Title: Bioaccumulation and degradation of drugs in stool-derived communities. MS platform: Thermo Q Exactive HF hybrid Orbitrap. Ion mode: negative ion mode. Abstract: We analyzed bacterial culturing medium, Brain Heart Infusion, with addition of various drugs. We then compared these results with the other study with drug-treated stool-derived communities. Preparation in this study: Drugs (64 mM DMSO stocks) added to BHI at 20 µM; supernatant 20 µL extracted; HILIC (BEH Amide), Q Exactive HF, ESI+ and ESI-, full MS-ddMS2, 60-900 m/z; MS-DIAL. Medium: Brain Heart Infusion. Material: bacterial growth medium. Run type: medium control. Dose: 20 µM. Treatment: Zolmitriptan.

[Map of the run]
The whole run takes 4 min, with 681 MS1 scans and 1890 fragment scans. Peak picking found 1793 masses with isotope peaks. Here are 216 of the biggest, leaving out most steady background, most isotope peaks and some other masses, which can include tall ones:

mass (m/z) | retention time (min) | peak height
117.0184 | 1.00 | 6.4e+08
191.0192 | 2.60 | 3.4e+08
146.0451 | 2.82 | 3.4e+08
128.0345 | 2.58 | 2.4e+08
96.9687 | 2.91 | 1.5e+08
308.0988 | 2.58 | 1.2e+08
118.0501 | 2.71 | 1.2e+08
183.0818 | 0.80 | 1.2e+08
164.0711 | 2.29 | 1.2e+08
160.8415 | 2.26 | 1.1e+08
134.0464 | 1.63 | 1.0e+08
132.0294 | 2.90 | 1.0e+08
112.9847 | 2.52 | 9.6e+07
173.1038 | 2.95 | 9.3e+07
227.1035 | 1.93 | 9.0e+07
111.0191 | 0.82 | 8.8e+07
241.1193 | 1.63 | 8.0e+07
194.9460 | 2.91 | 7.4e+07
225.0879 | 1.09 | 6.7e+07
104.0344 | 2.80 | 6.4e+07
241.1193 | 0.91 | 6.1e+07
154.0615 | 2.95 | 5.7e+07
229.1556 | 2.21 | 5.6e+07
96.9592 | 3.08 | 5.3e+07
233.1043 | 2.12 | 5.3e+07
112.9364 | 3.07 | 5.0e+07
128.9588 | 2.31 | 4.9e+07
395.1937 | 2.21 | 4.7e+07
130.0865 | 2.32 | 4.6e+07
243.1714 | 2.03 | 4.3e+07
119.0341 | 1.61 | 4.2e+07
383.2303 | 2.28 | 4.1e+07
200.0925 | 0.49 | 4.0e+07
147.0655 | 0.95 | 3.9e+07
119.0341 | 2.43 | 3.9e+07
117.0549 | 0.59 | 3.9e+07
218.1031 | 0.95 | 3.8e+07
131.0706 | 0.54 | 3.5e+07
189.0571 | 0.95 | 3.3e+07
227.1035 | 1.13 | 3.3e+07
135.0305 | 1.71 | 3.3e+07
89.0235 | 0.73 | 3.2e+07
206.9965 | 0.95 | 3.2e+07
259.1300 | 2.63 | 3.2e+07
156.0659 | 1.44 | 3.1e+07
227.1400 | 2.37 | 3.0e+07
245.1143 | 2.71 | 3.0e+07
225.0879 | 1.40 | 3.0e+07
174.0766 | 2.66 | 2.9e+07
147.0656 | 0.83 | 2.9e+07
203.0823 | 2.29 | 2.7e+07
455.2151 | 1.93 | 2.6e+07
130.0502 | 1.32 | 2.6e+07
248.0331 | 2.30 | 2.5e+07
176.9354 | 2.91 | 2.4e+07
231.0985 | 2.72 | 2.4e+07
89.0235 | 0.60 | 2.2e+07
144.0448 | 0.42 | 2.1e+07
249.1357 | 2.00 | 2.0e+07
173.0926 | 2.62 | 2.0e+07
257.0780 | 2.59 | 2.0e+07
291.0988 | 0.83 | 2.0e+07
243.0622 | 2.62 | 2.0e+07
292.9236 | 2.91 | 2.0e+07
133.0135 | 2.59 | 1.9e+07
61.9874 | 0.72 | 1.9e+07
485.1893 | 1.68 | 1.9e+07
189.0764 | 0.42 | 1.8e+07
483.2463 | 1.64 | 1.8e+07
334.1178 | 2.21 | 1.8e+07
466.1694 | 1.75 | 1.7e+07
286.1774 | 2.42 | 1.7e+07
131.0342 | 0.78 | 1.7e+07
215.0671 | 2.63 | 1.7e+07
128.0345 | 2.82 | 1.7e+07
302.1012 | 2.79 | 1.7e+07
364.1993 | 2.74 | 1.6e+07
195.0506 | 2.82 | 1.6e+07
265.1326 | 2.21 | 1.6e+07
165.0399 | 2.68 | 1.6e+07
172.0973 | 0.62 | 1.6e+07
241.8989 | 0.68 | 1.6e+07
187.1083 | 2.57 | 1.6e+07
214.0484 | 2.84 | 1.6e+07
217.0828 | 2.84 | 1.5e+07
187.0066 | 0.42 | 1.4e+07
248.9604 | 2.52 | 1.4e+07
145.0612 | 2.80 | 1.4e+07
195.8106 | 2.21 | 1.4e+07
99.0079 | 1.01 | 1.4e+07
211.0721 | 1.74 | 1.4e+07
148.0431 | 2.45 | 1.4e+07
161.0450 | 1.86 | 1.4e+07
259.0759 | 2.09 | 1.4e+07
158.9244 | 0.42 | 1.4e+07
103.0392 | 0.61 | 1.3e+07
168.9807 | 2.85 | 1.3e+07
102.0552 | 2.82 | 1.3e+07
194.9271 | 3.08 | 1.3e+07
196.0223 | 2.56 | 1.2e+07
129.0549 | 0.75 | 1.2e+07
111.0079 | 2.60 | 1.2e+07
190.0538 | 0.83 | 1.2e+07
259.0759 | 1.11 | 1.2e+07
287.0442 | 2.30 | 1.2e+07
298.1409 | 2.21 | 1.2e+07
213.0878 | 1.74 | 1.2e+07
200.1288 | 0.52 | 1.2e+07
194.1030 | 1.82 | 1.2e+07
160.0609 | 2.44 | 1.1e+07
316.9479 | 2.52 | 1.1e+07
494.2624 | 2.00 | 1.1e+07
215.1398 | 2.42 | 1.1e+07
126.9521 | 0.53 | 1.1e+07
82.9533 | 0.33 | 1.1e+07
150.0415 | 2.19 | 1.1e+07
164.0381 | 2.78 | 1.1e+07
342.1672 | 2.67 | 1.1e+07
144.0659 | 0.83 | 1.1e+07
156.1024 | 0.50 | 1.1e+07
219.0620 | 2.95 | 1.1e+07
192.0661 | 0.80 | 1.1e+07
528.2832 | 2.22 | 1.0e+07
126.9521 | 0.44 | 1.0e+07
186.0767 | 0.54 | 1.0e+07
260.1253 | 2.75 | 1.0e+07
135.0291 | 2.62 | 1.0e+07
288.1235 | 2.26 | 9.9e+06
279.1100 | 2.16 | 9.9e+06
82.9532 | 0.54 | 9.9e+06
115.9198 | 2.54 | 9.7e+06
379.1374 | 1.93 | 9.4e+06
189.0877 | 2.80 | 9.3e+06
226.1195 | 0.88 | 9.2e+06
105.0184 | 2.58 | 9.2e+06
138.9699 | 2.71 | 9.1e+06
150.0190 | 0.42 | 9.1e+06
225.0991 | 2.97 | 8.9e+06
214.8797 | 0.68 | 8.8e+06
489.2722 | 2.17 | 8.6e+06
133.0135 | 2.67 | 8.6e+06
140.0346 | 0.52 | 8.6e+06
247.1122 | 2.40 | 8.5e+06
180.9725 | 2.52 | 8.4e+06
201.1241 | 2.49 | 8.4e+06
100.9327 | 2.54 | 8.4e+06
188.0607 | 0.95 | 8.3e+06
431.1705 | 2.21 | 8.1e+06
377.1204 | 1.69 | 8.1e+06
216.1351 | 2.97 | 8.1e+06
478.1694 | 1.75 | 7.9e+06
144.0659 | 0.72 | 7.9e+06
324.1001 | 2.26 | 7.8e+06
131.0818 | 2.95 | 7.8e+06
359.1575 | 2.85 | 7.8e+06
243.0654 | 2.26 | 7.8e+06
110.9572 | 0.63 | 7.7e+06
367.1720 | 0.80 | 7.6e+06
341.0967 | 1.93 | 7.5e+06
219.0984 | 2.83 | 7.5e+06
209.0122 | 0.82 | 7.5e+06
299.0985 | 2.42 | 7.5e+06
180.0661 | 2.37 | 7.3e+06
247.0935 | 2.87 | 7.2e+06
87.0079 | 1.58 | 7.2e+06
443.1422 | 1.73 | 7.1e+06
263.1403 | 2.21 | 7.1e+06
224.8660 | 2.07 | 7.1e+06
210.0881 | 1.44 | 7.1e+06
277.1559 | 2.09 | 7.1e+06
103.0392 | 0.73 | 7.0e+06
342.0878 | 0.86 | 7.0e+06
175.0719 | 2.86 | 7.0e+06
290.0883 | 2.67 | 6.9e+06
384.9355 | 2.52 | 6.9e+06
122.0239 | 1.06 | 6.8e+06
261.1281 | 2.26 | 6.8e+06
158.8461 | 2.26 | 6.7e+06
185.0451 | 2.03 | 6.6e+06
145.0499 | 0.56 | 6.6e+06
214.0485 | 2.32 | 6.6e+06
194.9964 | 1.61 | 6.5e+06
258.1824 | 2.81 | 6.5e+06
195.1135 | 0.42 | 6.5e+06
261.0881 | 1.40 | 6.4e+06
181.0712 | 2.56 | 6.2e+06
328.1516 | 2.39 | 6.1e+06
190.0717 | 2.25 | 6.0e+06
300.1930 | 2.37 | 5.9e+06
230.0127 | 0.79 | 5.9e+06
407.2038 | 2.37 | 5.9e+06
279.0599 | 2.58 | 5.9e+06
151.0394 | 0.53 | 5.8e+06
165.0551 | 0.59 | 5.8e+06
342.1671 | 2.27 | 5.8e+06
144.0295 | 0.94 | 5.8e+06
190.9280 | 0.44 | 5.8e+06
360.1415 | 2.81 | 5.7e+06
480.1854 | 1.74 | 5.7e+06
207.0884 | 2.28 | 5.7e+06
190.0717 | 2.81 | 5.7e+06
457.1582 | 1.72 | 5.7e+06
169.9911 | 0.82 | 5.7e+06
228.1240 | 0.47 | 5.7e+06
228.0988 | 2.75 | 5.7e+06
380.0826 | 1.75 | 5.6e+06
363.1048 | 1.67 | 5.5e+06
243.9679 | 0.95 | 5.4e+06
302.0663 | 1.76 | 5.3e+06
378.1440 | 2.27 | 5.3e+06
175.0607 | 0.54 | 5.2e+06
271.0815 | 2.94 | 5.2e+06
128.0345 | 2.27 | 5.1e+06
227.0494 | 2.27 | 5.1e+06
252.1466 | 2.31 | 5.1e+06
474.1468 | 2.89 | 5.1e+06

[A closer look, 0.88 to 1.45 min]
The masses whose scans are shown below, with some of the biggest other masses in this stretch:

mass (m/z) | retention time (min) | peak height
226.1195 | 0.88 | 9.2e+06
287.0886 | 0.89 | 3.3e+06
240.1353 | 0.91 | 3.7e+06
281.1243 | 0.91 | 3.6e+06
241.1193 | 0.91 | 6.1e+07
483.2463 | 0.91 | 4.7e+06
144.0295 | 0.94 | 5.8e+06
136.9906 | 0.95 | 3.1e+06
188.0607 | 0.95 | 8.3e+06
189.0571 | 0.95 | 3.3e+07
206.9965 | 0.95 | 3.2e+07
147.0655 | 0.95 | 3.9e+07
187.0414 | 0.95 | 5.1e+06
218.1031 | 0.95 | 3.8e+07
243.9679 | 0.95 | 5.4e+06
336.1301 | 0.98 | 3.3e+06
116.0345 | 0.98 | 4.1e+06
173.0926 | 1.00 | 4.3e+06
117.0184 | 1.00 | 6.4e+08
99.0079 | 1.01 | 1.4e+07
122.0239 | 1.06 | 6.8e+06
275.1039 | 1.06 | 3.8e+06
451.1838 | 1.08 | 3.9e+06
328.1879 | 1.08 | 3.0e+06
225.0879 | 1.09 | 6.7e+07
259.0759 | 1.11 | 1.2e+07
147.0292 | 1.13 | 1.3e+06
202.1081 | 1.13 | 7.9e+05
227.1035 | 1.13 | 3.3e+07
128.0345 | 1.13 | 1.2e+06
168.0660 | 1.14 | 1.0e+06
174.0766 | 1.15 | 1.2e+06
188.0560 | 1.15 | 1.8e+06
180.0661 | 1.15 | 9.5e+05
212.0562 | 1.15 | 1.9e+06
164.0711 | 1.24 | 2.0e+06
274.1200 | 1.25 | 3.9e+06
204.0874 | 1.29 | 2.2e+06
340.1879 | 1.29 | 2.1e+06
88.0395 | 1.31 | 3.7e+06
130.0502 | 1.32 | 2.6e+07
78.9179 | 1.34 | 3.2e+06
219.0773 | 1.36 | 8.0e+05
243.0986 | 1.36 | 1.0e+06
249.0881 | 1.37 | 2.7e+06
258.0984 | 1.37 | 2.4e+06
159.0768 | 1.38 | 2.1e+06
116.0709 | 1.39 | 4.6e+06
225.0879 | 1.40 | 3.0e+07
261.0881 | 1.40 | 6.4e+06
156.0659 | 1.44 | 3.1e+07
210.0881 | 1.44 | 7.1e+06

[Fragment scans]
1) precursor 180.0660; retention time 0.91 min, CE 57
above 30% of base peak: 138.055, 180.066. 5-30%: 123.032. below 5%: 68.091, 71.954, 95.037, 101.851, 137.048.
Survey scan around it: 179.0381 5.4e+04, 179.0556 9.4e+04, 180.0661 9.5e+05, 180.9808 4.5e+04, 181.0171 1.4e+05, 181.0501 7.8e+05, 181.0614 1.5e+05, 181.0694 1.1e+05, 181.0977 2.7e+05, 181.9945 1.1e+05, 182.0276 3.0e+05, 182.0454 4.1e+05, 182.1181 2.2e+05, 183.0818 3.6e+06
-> The ion is C9H10NO3-. Estimated probability 1.00.
Peak formulas, by exact mass:
  138.055 C7H8NO2-
  180.066 C9H10NO3- precursor

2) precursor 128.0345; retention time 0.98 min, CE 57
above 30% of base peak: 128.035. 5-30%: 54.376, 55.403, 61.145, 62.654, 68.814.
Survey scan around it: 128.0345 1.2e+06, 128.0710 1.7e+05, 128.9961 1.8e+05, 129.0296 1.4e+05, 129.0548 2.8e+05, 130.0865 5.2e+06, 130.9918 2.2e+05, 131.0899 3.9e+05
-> The ion is C5H6NO3-. This scan alone may not settle the call.

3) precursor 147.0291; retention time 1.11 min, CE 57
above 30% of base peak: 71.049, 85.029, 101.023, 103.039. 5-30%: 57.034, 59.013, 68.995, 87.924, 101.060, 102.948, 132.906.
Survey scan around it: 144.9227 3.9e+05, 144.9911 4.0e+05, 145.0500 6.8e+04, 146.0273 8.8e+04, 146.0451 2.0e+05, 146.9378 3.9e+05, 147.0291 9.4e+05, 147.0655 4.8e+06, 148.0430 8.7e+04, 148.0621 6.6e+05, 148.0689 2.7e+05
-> The ion is C5H7O5-. Estimated probability 1.00.
Peak formulas, by exact mass:
  57.034 C3H5O-
  59.013 C2H3O2-
  85.029 C4H5O2-
  101.023 C4H5O3-
  103.039 C4H7O3-

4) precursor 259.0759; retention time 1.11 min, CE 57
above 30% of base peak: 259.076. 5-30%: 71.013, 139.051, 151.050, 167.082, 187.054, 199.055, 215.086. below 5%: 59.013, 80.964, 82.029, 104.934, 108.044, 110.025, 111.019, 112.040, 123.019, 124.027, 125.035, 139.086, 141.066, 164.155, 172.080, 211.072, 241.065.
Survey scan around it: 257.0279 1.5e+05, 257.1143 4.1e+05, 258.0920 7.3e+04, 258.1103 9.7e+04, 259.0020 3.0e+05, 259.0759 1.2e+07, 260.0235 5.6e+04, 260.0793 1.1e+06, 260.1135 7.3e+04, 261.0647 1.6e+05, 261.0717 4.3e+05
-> The ion is C10H15N2O4S-. Estimated probability 1.00. Likely class: Carboximidic acids and derivatives.
Peak formulas, by exact mass:
  59.013 C2H3O2-
  71.013 C3H3O2-
  80.964 HO3S-
  82.029 C4H4NO-
  108.044 C6H6NO-
  110.025 C5H4NO2-
  111.019 C4H3N2O2-
  112.040 C5H6NO2-
  123.019 C5H3N2O2-
  125.035 C5H5N2O2-
  139.051 C6H7N2O2-
  139.086 C7H11N2O-
  141.066 C6H9N2O2-
  151.050 C7H7N2O2-
  167.082 C8H11N2O2-
  172.080 C8H14NOS-
  187.054 C7H11N2O2S-
  199.055 C8H11N2O2S-
  211.072 C9H11N2O4-
  215.086 C9H15N2O2S-
  241.065 C10H13N2O3S-
  259.076 C10H15N2O4S- precursor

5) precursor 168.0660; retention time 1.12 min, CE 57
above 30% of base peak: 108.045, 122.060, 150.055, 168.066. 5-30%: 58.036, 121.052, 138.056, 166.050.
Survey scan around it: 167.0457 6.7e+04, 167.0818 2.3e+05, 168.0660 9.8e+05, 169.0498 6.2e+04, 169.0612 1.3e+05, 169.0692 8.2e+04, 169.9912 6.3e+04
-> [M-H]- of pyridoxine (C8H11NO3); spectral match. Cc1ncc(CO)c(CO)c1O. (Organoheterocyclic compounds / Pyridines and derivatives).
Peak formulas, by exact mass:
  108.045 C6H6NO-
  122.060 C7H8NO-
  138.056 C7H8NO2-
  150.055 C8H8NO2-
  168.066 C8H10NO3- precursor

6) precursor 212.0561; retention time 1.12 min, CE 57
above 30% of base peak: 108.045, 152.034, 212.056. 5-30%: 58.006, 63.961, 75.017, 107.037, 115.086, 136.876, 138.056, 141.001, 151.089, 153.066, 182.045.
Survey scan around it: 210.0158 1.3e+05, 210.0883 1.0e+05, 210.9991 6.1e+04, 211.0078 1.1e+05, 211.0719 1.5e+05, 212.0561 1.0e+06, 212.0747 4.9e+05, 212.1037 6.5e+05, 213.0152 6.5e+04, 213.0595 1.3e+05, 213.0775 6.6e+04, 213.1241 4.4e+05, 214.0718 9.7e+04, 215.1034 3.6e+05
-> The ion is C9H10NO5-. Estimated probability 0.99.
Peak formulas, by exact mass:
  108.045 C6H6NO-
  138.056 C7H8NO2-
  152.034 C7H6NO3-
  182.045 C8H8NO4-
  212.056 C9H10NO5- precursor

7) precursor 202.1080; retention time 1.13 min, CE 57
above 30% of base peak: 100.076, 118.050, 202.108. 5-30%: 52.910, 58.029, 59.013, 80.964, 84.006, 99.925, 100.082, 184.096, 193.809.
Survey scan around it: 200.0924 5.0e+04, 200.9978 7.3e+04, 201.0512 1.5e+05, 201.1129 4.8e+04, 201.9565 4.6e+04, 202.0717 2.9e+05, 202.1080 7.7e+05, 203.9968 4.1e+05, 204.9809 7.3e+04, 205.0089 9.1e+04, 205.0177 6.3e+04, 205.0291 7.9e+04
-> Ion C9H16NO4-, likely [M-H]- of C9H17NO4; structure open. Estimated probability 0.97.
Peak formulas, by exact mass:
  58.029 C2H4NO-
  59.013 C2H3O2-
  100.076 C5H10NO-
  118.050 C4H8NO3-
  184.096 C9H14NO3-
  202.108 C9H16NO4- precursor
Candidates for C9H17NO4 [M-H]-, with the chance of each:
  0.10 2-hydroxy-4-(3-methylbutanoylamino)butanoic acid, CC(C)CC(=O)NCCC(O)C(=O)O
  0.06 2-hydroxy-4-(pentanoylamino)butanoic acid, CCCCC(=O)NCCC(O)C(=O)O
  0.04 4-hydroxy-2-(pentanoylamino)butanoic acid, CCCCC(=O)NC(CCO)C(=O)O (in silico)
  0.80 not listed

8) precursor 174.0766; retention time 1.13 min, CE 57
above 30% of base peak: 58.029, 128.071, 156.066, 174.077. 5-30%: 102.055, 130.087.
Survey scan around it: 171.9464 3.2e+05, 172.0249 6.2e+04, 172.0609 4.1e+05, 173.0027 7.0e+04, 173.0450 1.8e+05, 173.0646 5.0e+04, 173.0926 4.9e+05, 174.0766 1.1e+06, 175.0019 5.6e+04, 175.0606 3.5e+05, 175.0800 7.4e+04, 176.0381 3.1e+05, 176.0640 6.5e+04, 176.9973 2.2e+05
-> The ion is C7H12NO4-. Estimated probability 1.00.
Peak formulas, by exact mass:
  58.029 C2H4NO-
  102.055 C4H8NO2-
  128.071 C6H10NO2-
  130.087 C6H12NO2-
  156.066 C7H10NO3-
  174.077 C7H12NO4- precursor

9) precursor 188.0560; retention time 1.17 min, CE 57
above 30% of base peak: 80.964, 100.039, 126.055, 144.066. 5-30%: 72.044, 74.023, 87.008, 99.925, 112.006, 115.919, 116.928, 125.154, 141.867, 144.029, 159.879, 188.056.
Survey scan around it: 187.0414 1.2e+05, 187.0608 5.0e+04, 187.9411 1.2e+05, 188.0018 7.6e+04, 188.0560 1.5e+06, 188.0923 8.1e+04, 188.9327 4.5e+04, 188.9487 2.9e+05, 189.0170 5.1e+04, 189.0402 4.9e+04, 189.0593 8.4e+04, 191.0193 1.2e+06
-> The ion is C7H10NO5-. Estimated probability 1.00.
Peak formulas, by exact mass:
  72.044 C3H6NO-
  74.023 C2H4NO2-
  87.008 C3H3O3-
  100.039 C4H6NO2-
  126.055 C6H8NO2-
  144.029 C5H6NO4-
  144.066 C6H10NO3-
  188.056 C7H10NO5- precursor

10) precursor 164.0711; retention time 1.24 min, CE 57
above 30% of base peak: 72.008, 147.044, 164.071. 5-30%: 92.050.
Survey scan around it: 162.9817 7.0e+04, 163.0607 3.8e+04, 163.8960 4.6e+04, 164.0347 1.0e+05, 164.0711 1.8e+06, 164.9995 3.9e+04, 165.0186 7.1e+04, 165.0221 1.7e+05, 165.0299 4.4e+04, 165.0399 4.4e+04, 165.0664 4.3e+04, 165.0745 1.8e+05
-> The ion is C9H10NO2-. Estimated probability 1.00. Likely class: Carboxylic acids and derivatives.
Peak formulas, by exact mass:
  72.008 C2H2NO2-
  92.050 C6H6N-
  147.044 C9H7O2-
  164.071 C9H10NO2- precursor

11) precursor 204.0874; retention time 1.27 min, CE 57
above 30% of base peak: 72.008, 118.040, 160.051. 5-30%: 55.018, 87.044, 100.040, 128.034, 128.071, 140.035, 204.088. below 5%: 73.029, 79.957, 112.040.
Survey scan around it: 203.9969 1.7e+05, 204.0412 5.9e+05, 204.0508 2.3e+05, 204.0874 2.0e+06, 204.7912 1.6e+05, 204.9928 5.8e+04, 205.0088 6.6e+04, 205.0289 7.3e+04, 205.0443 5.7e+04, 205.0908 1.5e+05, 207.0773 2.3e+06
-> The ion is C8H14NO5-. Estimated probability 0.97. Likely class: Carboxylic acids and derivatives.
Peak formulas, by exact mass:
  55.018 C3H3O-
  72.008 C2H2NO2-
  73.029 C3H5O2-
  87.044 C4H7O2-
  100.040 C4H6NO2-
  112.040 C5H6NO2-
  128.034 C5H6NO3-
  128.071 C6H10NO2-
  140.035 C6H6NO3-
  204.088 C8H14NO5- precursor
Candidates for C8H15NO5 [M-H]-, with the chance of each:
  0.10 COC(=O)C(C)NC(C(=O)O)C(C)O (in silico)
  0.09 CCC(NC(C(=O)O)C(C)O)C(=O)O
  0.81 not listed

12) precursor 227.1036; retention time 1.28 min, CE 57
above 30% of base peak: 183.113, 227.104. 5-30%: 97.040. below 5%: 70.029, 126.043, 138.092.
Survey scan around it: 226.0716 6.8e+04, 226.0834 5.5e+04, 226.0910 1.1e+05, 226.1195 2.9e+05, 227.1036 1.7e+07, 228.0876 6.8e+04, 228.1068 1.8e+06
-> The ion is C10H15N2O4-. Estimated probability 1.00. Likely class: Carboxylic acids and derivatives. Possibly formed in the source.
Peak formulas, by exact mass:
  70.029 C3H4NO-
  97.040 C4H5N2O-
  138.092 C8H12NO-
  183.113 C9H15N2O2-
  227.104 C10H15N2O4- precursor

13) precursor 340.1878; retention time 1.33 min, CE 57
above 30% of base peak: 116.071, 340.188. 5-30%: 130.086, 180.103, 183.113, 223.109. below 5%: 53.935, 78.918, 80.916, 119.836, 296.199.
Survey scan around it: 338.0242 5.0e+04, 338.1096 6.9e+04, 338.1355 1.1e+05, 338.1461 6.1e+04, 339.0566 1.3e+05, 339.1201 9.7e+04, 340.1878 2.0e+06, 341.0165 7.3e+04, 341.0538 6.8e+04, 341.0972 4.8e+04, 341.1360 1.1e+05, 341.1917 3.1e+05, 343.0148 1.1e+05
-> The ion is C16H26N3O5-. Estimated probability 0.99.
Peak formulas, by exact mass:
  116.071 C5H10NO2-
  130.086 C6H12NO2-
  180.103 C10H14NO2-
  183.113 C9H15N2O2-
  223.109 C11H15N2O3-
  296.199 C15H26N3O3-
  340.188 C16H26N3O5- precursor

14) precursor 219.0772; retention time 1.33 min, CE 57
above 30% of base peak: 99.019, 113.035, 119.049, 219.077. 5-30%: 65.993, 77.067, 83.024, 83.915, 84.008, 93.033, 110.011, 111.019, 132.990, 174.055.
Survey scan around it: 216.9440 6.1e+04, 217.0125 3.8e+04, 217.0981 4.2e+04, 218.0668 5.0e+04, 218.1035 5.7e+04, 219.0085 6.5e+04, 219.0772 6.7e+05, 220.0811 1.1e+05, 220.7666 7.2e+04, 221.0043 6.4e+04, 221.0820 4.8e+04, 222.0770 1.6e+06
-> The ion is C11H11N2O3-. Estimated probability 1.00. Likely class: Carboxylic acids and derivatives. Possibly formed in the source.
Peak formulas, by exact mass:
  83.024 C3H3N2O-
  84.008 C3H2NO2-
  93.033 C6H5O-
  99.019 C3H3N2O2-
  111.019 C4H3N2O2-
  113.035 C4H5N2O2-
  119.049 C8H7O-
  174.055 C10H8NO2-
  219.077 C11H11N2O3- precursor

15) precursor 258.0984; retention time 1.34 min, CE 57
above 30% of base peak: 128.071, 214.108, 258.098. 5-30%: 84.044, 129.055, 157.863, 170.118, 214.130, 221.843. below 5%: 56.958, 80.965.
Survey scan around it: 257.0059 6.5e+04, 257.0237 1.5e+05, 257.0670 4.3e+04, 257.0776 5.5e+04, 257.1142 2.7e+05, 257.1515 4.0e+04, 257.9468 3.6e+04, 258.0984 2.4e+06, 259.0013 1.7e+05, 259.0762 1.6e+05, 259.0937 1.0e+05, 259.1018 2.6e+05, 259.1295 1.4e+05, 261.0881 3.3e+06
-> Best ion formula, uncertain: C11H16NO6-. Estimated probability 0.52.
Peak formulas, by exact mass:
  84.044 C4H6NO-
  128.071 C6H10NO2-
  129.055 C6H9O3-
  170.118 C9H16NO2-
  214.108 C10H16NO4-
  258.098 C11H16NO6- precursor
Candidates for C11H17NO6 [M-H]-, with the chance of each:
  0.05 2-(oxane-2-carbonylamino)pentanedioic acid, O=C(O)CCC(NC(=O)C1CCCCO1)C(=O)O
  0.04 O=C(O)CCC(C(=O)O)N1CCCCC1C(=O)O (in silico)
  0.04 2-[(2-methyloxolane-2-carbonyl)amino]pentanedioic acid, CC1(C(=O)NC(CCC(=O)O)C(=O)O)CCCO1
  0.87 not listed

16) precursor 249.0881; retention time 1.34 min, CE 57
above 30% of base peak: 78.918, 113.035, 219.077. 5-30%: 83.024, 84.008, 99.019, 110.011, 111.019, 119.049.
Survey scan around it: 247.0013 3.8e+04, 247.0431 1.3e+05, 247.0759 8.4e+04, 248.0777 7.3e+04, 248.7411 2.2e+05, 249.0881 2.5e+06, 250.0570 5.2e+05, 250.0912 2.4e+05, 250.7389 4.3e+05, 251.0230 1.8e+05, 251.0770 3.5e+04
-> Likely Cyclo-(D-seryl-tyrosyl), O=C1NC(Cc2ccc(O)cc2)C(=O)NC1CO or a close isomer (C12H14N2O4, [M-H]-). Estimated probability 0.75. Likely class: Carboxylic acids and derivatives.
Peak formulas, by exact mass:
  83.024 C3H3N2O-
  84.008 C3H2NO2-
  99.019 C3H3N2O2-
  111.019 C4H3N2O2-
  113.035 C4H5N2O2-
  119.049 C8H7O-
  219.077 C11H11N2O3-

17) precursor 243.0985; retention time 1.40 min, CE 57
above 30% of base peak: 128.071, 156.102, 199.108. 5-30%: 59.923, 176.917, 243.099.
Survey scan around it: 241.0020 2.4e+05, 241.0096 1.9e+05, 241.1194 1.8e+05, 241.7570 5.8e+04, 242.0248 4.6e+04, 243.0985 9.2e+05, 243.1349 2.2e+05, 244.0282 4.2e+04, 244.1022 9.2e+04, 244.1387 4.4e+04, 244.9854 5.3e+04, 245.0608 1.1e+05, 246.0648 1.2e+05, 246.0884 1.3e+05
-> Best ion formula, uncertain: C10H15N2O5-. Estimated probability 0.74. Likely class: Carboxylic acids and derivatives.
Peak formulas, by exact mass:
  128.071 C6H10NO2-
  156.102 C8H14NO2-
  199.108 C9H15N2O3-
  243.099 C10H15N2O5- precursor

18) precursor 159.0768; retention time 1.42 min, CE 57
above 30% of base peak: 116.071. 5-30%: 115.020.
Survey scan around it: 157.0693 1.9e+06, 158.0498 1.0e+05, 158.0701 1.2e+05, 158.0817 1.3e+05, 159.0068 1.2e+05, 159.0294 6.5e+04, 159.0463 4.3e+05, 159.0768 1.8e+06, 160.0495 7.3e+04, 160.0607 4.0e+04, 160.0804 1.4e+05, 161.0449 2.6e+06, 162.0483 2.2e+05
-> Ion C6H11N2O3-, likely [M-H]- of C6H12N2O3; structure open. Estimated probability 0.78.
Peak formulas, by exact mass:
  116.071 C5H10NO2-
Candidates for C6H12N2O3 [M-H]-, with the chance of each:
  0.12 N-carbamoyl-valine, CC(C)C(NC(N)=O)C(=O)O
  0.88 not listed

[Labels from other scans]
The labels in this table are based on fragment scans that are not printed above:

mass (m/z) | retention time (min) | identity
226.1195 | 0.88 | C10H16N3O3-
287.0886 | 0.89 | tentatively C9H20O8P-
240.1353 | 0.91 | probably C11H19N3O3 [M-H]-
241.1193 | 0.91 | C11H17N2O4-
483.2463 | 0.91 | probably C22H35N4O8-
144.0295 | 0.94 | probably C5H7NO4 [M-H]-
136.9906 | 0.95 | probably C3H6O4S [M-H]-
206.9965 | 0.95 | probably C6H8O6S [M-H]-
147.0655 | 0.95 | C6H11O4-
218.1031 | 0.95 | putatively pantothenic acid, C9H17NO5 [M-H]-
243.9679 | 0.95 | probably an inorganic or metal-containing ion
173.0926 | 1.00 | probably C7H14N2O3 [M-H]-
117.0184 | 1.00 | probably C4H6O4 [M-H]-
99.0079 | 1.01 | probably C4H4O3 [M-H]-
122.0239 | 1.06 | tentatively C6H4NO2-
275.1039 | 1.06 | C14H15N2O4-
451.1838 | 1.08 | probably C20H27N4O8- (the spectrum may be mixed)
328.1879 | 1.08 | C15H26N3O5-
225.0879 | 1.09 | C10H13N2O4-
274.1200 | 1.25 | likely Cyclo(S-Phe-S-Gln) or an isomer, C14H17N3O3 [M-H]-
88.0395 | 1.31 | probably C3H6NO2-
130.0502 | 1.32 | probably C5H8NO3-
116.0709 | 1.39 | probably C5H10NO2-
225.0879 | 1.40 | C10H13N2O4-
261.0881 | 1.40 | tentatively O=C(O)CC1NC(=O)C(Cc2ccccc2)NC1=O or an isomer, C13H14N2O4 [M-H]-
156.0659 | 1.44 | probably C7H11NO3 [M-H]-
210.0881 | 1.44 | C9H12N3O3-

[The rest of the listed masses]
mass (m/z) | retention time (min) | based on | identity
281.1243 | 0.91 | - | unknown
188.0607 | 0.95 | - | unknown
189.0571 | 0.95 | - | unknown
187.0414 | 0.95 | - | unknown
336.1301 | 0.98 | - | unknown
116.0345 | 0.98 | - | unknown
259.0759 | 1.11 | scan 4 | C10H15N2O4S-
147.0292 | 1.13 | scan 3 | C5H7O5-
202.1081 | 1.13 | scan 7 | probably C9H17NO4 [M-H]-
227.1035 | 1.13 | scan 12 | C10H15N2O4-
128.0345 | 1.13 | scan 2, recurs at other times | probably C5H6NO3- (perhaps background, or a peak's tail)
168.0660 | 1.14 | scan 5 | putatively pyridoxine, C8H11NO3 [M-H]-
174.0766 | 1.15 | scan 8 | C7H12NO4-
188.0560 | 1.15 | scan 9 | C7H10NO5-
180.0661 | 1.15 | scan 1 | C9H10NO3-
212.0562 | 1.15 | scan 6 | C9H10NO5-
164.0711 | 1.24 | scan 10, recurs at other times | C9H10NO2- (perhaps background, or a peak's tail)
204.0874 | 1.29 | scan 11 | C8H14NO5-
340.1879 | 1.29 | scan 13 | C16H26N3O5-
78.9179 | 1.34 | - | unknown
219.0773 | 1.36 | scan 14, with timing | C11H11N2O3-, probably an in-source fragment of the molecule that gives 249.0881 (likely Cyclo-(D-seryl-tyrosyl) or an isomer)
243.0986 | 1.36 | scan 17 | tentatively C10H15N2O5-
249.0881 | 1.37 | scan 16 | likely Cyclo-(D-seryl-tyrosyl) or an isomer, C12H14N2O4 [M-H]-
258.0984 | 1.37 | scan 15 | tentatively C11H16NO6-
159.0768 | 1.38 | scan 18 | probably C6H12N2O3 [M-H]-

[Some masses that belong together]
- At 1.37 min, 2 masses probably come from one molecule, likely Cyclo-(D-seryl-tyrosyl) or an isomer (C12H14N2O4): 249.0881 [M-H]- and 219.0773 fragment.